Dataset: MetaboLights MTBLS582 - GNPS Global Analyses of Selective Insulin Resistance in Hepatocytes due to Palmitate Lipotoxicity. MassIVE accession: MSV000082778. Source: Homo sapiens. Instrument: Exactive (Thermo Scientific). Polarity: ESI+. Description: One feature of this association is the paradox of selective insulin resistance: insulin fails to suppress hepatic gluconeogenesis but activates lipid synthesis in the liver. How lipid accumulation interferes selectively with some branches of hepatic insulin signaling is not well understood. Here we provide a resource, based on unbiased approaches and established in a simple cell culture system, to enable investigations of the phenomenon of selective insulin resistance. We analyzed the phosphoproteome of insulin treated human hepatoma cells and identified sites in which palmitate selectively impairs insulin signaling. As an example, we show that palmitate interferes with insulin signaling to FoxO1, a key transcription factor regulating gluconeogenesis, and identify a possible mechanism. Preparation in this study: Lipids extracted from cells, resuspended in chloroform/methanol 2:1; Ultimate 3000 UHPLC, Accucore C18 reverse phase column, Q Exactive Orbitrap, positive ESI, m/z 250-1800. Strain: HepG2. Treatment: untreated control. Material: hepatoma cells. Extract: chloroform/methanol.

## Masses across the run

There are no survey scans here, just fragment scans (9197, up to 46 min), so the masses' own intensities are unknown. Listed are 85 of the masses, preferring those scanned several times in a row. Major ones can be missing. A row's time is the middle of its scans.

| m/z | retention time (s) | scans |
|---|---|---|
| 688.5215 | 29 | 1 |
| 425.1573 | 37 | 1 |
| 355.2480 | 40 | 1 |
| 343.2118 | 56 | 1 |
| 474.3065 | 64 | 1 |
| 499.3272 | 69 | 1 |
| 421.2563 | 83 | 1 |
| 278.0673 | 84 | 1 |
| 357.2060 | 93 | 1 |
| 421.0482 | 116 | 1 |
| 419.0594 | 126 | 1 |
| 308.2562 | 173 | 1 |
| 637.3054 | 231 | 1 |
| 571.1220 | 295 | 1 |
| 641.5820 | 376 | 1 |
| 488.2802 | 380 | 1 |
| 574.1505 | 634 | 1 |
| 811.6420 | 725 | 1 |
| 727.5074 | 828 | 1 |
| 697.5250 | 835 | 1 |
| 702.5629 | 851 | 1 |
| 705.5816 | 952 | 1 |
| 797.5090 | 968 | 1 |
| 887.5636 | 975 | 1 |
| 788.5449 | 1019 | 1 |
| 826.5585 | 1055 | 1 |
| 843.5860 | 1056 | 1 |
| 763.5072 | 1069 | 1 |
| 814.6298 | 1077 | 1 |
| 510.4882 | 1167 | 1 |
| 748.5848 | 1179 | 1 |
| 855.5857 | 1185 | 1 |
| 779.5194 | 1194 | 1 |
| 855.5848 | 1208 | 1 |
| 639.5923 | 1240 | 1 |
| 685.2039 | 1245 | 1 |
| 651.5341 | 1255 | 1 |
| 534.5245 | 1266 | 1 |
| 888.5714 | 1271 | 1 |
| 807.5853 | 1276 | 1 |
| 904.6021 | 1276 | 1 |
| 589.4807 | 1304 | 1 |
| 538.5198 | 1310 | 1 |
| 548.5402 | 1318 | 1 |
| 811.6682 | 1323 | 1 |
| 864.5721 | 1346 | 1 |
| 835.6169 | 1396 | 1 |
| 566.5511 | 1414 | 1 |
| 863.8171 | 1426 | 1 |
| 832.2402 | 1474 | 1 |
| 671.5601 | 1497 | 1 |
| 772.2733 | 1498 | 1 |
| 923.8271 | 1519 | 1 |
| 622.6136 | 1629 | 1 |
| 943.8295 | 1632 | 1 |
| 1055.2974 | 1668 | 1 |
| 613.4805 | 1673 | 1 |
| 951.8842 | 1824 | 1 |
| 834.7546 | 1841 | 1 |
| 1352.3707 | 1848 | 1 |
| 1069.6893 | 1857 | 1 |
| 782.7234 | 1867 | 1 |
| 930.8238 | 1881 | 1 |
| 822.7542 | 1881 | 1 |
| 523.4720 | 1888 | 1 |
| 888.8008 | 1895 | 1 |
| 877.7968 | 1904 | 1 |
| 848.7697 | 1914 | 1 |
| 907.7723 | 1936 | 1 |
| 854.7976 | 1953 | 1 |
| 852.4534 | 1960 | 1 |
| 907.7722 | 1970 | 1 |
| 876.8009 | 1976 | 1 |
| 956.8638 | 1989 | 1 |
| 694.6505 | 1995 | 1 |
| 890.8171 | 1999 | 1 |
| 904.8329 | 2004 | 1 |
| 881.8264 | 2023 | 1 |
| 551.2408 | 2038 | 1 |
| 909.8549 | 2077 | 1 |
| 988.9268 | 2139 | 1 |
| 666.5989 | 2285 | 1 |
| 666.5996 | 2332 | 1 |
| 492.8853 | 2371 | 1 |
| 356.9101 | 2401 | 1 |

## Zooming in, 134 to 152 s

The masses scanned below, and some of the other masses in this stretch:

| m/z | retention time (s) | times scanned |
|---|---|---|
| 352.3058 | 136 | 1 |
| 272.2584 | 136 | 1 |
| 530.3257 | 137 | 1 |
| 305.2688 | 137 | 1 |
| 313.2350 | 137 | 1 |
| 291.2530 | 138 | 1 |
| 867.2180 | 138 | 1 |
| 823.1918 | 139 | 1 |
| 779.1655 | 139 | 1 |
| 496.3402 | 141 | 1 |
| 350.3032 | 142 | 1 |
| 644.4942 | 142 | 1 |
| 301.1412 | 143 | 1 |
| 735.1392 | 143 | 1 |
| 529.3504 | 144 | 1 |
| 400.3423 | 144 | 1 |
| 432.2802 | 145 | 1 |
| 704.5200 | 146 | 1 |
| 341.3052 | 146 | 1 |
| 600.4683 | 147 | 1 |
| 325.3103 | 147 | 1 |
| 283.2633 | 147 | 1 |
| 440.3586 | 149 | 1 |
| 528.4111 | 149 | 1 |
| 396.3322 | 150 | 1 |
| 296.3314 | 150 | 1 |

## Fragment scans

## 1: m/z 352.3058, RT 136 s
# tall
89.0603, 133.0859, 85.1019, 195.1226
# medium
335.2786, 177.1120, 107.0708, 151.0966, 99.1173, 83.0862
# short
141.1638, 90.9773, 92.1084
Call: C18H42NO5+; most likely C18H38O5 as [M+NH4]+. No structure assigned. Likely class: Organooxygen compounds.
Candidates for C18H38O5 [M+NH4]+, with the chance of each: 2-[2-[2-(2-decoxyethoxy)ethoxy]ethoxy]ethanol, CCCCCCCCCCOCCOCCOCCOCCO: 20% | 2-[2-[2-[2-(8-methylnonoxy)ethoxy]ethoxy]ethoxy]ethanol, CC(C)CCCCCCCOCCOCCOCCOCCO: 5% | not listed: 75%
Peaks: 83.0862 = C6H11+ | 85.1019 = C6H13+ | 99.1173 = C7H15+ | 107.0708 = C4H11O3+ | 151.0966 = C6H15O4+ | 195.1226 = C8H19O5+ (C10H23N lost)

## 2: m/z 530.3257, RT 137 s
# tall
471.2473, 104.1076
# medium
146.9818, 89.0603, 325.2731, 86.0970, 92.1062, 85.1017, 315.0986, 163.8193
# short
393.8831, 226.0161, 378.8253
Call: By mass alone: 104.1076 C5H14NO+, 89.0603 C4H9O2+, 86.0970 C5H12N+, 85.1017 C6H13+. Commonly read as 104.1076 (choline), 89.0603 (polyethylene glycol unit), though other structures fit. No confident formula. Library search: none.

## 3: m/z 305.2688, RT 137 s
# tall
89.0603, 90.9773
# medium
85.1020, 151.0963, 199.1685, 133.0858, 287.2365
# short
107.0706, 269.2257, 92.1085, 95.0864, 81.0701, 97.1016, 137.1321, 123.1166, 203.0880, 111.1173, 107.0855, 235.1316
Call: [M+H]+ of C17H36O4; a weak lead is 2-[2-(2-undecoxyethoxy)ethoxy]ethanol, CCCCCCCCCCCOCCOCCOCCO or something close to it. Likely class: Organooxygen compounds.
Peaks: 85.1020 = C6H13+ | 151.0963 = C6H15O4+ (C11H22 lost)

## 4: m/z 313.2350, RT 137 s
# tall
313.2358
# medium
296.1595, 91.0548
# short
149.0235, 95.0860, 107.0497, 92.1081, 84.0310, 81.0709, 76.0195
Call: Ion formula C16H34NaO4+; adduct and structure open. This ion alone may not settle the call.

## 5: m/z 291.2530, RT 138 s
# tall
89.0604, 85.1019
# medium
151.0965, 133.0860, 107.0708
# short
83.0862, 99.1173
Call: C16H35O4+; most likely C16H34O4 as [M+H]+. No structure assigned.
Peaks: 85.1019 = C6H13+ | 107.0708 = C4H11O3+ (C12H24O lost) | 151.0965 = C6H15O4+ (C10H20 lost)

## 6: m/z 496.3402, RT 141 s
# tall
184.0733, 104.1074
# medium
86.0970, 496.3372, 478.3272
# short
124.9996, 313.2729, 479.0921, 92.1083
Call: LPC 16:0, C24H50NO7P, [M+H]+; lysophosphatidylcholine by its class-specific fragments. The spectrum gives chain length, not branching or attachment site.
Peaks: 86.0970 = C5H12N+ | 104.1074 = C5H14NO+ | 184.0733 = C5H15NO4P+ | 496.3372 = C24H51NO7P+ precursor

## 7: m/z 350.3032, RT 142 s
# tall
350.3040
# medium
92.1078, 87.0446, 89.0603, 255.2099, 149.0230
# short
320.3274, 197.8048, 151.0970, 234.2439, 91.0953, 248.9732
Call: Tentative composition C20H41NNaO2+. This ion alone may not settle the call.
Peaks: 87.0446 = C4H7O2+ | 350.3040 = C20H41NNaO2+ precursor

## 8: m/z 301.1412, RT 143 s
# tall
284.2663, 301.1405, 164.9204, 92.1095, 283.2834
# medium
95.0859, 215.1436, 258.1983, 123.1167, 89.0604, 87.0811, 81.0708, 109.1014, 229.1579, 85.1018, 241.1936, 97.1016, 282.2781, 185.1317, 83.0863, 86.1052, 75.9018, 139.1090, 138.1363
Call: Tentative composition C16H22NaO4+. This ion alone may not settle the call.

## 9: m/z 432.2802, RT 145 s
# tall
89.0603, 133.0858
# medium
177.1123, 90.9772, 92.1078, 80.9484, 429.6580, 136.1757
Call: Nonaethylene glycol, OCCOCCOCCOCCOCCOCCOCCOCCOCCO or a close isomer (C18H38O10, [M+NH4]+). Likely class: Organooxygen compounds.
Candidates for C18H38O10 [M+NH4]+, with the chance of each: Nonaethylene glycol, OCCOCCOCCOCCOCCOCCOCCOCCOCCO: 42% | not listed: 58%
Peaks: 89.0603 = C4H9O2+ | 133.0858 = C6H13O3+ | 177.1123 = C8H17O4+

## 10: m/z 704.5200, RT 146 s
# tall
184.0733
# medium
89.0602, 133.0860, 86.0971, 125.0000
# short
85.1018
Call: Lipid: PC 30:1 (C38H74NO8P, [M+H]+).
Peaks: 85.1018 = C6H13+ | 86.0971 = C5H12N+ | 125.0000 = C2H6O4P+ | 184.0733 = C5H15NO4P+

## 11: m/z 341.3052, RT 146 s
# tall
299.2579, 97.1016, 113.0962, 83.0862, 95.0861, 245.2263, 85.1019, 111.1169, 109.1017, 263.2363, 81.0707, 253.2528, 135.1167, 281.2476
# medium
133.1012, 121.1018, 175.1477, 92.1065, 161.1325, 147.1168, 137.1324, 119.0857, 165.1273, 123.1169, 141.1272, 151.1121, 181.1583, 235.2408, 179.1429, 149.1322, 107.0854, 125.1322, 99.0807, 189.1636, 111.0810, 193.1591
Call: C21H41O3+; most likely C21H40O3 as [M+H]+. No structure assigned.
Peaks: 81.0707 = C6H9+ | 83.0862 = C6H11+ | 85.1019 = C6H13+ | 95.0861 = C7H11+ | 97.1016 = C7H13+ | 99.0807 = C6H11O+ | 107.0854 = C8H11+ | 109.1017 = C8H13+ | 111.0810 = C7H11O+ | 111.1169 = C8H15+ | 113.0962 = C7H13O+ | 119.0857 = C9H11+ | 121.1018 = C9H13+ | 123.1169 = C9H15+ | 125.1322 = C9H17+ | 133.1012 = C10H13+ | 135.1167 = C10H15+ | 137.1324 = C10H17+ | 141.1272 = C9H17O+ | 147.1168 = C11H15+ | 149.1322 = C11H17+ | 151.1121 = C10H15O+ | 161.1325 = C12H17+ | 165.1273 = C11H17O+ | 179.1429 = C12H19O+ | 245.2263 = C18H29+ | 253.2528 = C17H33O+ (C4H8O2 lost) | 281.2476 = C18H33O2+ (C3H8O lost)

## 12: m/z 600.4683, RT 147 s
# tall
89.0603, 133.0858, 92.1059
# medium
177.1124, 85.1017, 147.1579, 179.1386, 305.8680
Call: Likely Polidocanol, CCCCCCCCCCCCOCCOCCOCCOCCOCCOCCOCCOCCOCCO or a close isomer (C30H62O10, [M+NH4]+).
Peaks: 85.1017 = C6H13+ | 89.0603 = C4H9O2+ | 133.0858 = C6H13O3+ | 177.1124 = C8H17O4+

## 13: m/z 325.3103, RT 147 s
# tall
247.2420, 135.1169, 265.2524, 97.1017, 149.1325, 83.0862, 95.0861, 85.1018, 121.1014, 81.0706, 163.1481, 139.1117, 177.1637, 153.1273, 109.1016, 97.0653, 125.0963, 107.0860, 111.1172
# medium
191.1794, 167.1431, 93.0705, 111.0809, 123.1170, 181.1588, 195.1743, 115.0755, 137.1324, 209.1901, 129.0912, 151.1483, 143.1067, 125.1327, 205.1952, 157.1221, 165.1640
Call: C21H41O2+; most likely C21H40O2 as [M+H]+. No structure assigned. Likely class: Fatty Acyls.
Peaks: 81.0706 = C6H9+ | 83.0862 = C6H11+ | 85.1018 = C6H13+ | 93.0705 = C7H9+ | 95.0861 = C7H11+ | 97.0653 = C6H9O+ | 97.1017 = C7H13+ | 107.0860 = C8H11+ | 109.1016 = C8H13+ | 111.0809 = C7H11O+ | 111.1172 = C8H15+ | 115.0755 = C6H11O2+ | 121.1014 = C9H13+ | 123.1170 = C9H15+ | 125.0963 = C8H13O+ | 125.1327 = C9H17+ | 129.0912 = C7H13O2+ (C14H28 lost) | 135.1169 = C10H15+ | 137.1324 = C10H17+ (C11H24O2 lost) | 139.1117 = C9H15O+ (C12H26O lost) | 143.1067 = C8H15O2+ (C13H26 lost) | 149.1325 = C11H17+ | 151.1483 = C11H19+ (C10H22O2 lost) | 153.1273 = C10H17O+ (C11H24O lost) | 157.1221 = C9H17O2+ (C12H24 lost) | 163.1481 = C12H19+ | 165.1640 = C12H21+ (C9H20O2 lost) | 167.1431 = C11H19O+ (C10H22O lost) | 177.1637 = C13H21+ | 181.1588 = C12H21O+ (C9H20O lost) | 195.1743 = C13H23O+ (C8H18O lost) | 209.1901 = C14H25O+ (C7H16O lost) | 247.2420 = C18H31+

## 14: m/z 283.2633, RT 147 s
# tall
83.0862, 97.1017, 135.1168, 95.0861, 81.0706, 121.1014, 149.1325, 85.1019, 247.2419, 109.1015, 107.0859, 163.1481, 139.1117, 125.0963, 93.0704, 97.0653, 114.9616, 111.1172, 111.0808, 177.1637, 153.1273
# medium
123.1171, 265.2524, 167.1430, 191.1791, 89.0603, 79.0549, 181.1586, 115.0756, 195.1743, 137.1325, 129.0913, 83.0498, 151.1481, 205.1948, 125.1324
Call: Ion formula C18H35O2+; adduct and structure open.
Peaks: 79.0549 = C6H7+ | 81.0706 = C6H9+ | 83.0498 = C5H7O+ | 83.0862 = C6H11+ | 85.1019 = C6H13+ (C12H22O2 lost) | 93.0704 = C7H9+ | 95.0861 = C7H11+ (C11H24O2 lost) | 97.0653 = C6H9O+ (C12H26O lost) | 97.1017 = C7H13+ (C11H22O2 lost) | 107.0859 = C8H11+ | 109.1015 = C8H13+ (C10H22O2 lost) | 111.0808 = C7H11O+ (C11H24O lost) | 111.1172 = C8H15+ (C10H20O2 lost) | 115.0756 = C6H11O2+ (C12H24 lost) | 121.1014 = C9H13+ | 123.1171 = C9H15+ (C9H20O2 lost) | 125.0963 = C8H13O+ (C10H22O lost) | 125.1324 = C9H17+ (C9H18O2 lost) | 129.0913 = C7H13O2+ (C11H22 lost) | 135.1168 = C10H15+ | 137.1325 = C10H17+ (C8H18O2 lost) | 139.1117 = C9H15O+ (C9H20O lost) | 149.1325 = C11H17+ | 151.1481 = C11H19+ (C7H16O2 lost) | 153.1273 = C10H17O+ (C8H18O lost) | 167.1430 = C11H19O+ (C7H16O lost) | 181.1586 = C12H21O+ (C6H14O lost) | 195.1743 = C13H23O+ (C5H12O lost)

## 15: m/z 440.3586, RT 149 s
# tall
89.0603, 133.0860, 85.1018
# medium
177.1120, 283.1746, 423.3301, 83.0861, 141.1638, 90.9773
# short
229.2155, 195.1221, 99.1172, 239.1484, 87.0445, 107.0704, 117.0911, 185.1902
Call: C22H50NO7+; most likely C22H46O7 as [M+NH4]+. No structure assigned. Likely class: Organooxygen compounds.
Candidates for C22H46O7 [M+NH4]+, with the chance of each: CCCCCCCCCCOCCOCCOCCOCCOCCOCCO: 45% | CC(C)CCCCCCCOCCOCCOCCOCCOCCOCCO: 6% | not listed: 49%
Peaks: 83.0861 = C6H11+ | 85.1018 = C6H13+ | 89.0603 = C4H9O2+ | 133.0860 = C6H13O3+ | 141.1638 = C10H21+ | 177.1120 = C8H17O4+

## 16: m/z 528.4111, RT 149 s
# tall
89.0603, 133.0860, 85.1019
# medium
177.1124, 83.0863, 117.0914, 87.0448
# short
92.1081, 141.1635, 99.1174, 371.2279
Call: [M+NH4]+ of C26H54O9; a weak lead is CCCCCCCCCCOCCOCCOCCOCCOCCOCCOCCOCCO or something close to it. Likely class: Organooxygen compounds.
Candidates for C26H54O9 [M+NH4]+, with the chance of each: CCCCCCCCCCOCCOCCOCCOCCOCCOCCOCCOCCO: 47% | CC(C)CCCCCCCOCCOCCOCCOCCOCCOCCOCCOCCO: 8% | CCCCCC(CCC)COCCOCCOCCOCCOCCOCCOCCOCCO: 4% | not listed: 41%
Peaks: 83.0863 = C6H11+ | 85.1019 = C6H13+ | 87.0448 = C4H7O2+ | 89.0603 = C4H9O2+ | 117.0914 = C6H13O2+ | 133.0860 = C6H13O3+ | 177.1124 = C8H17O4+

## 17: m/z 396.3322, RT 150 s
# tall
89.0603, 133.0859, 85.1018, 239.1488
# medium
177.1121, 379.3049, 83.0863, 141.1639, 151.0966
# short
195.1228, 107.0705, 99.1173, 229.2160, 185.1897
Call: C20H46NO6+; most likely C20H42O6 as [M+NH4]+. No structure assigned.
Candidates for C20H42O6 [M+NH4]+, with the chance of each: 2-[2-[2-[2-(2-decoxyethoxy)ethoxy]ethoxy]ethoxy]ethanol, CCCCCCCCCCOCCOCCOCCOCCOCCO: 52% | CCCCC(C)CCCCOCCOCCOCCOCCOCCO: 6% | CCCCCCC(C)CCOCCOCCOCCOCCOCCO: 5% | CC(C)CCCCCCCOCCOCCOCCOCCOCCO: 4% | CCCCCC(C)CCCOCCOCCOCCOCCOCCO: 4% | not listed: 29%
Peaks: 83.0863 = C6H11+ | 85.1018 = C6H13+ | 89.0603 = C4H9O2+ | 107.0705 = C4H11O3+ | 133.0859 = C6H13O3+ | 141.1639 = C10H21+ | 151.0966 = C6H15O4+ | 177.1121 = C8H17O4+ | 195.1228 = C8H19O5+ | 239.1488 = C10H23O6+ (C10H23N lost)

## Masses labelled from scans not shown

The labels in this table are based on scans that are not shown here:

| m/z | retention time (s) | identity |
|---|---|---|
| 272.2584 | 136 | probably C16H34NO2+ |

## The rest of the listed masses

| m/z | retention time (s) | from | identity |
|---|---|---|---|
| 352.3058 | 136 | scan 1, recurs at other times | probably C18H38O5 [M+NH4]+ (perhaps background, or a peak's tail) |
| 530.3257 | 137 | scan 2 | unlabelled |
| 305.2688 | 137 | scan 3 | tentatively 2-[2-(2-undecoxyethoxy)ethoxy]ethanol or an isomer, C17H36O4 [M+H]+, usually a lab contaminant |
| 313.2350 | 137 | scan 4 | probably C16H34NaO4+ |
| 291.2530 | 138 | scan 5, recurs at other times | probably C16H34O4 [M+H]+ (perhaps background, or a peak's tail) |
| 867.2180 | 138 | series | likely a PEG-type polymer or detergent, in a series 44.026 Da apart in neutral mass |
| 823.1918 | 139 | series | likely a PEG-type polymer or detergent, in a series 44.026 Da apart in neutral mass |
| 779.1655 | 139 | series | likely a PEG-type polymer or detergent, in a series 44.026 Da apart in neutral mass |
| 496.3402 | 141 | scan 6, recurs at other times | LPC 16:0, C24H50NO7P [M+H]+ (perhaps background, or a peak's tail) |
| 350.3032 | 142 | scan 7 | tentatively C20H41NNaO2+ |
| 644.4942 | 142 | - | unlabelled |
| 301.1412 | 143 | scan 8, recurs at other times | tentatively C16H22NaO4+ (perhaps background, or a peak's tail) |
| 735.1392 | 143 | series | likely a PEG-type polymer or detergent, in a series 44.026 Da apart in neutral mass |
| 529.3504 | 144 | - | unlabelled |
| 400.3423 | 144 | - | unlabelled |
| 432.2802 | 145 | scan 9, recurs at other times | Nonaethylene glycol or an isomer, C18H38O10 [M+NH4]+, usually a lab contaminant (perhaps background, or a peak's tail) |
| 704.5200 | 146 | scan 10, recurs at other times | PC 30:1, C38H74NO8P [M+H]+ (perhaps background, or a peak's tail) |
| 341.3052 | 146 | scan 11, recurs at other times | probably C21H40O3 [M+H]+ (perhaps background, or a peak's tail) |
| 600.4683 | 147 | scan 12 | likely Polidocanol or an isomer, C30H62O10 [M+NH4]+, usually a lab contaminant |
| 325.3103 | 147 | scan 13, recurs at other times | probably C21H40O2 [M+H]+ (perhaps background, or a peak's tail) |
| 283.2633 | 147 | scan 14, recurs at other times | C18H35O2+ (perhaps background, or a peak's tail) |
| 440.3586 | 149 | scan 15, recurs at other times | probably C22H46O7 [M+NH4]+ (perhaps background, or a peak's tail) |
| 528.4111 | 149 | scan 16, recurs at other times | tentatively CCCCCCCCCCOCCOCCOCCOCCOCCOCCOCCOCCO or an isomer, C26H54O9 [M+NH4]+, usually a lab contaminant (perhaps background, or a peak's tail) |
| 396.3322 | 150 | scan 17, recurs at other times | probably C20H42O6 [M+NH4]+ (perhaps background, or a peak's tail) |
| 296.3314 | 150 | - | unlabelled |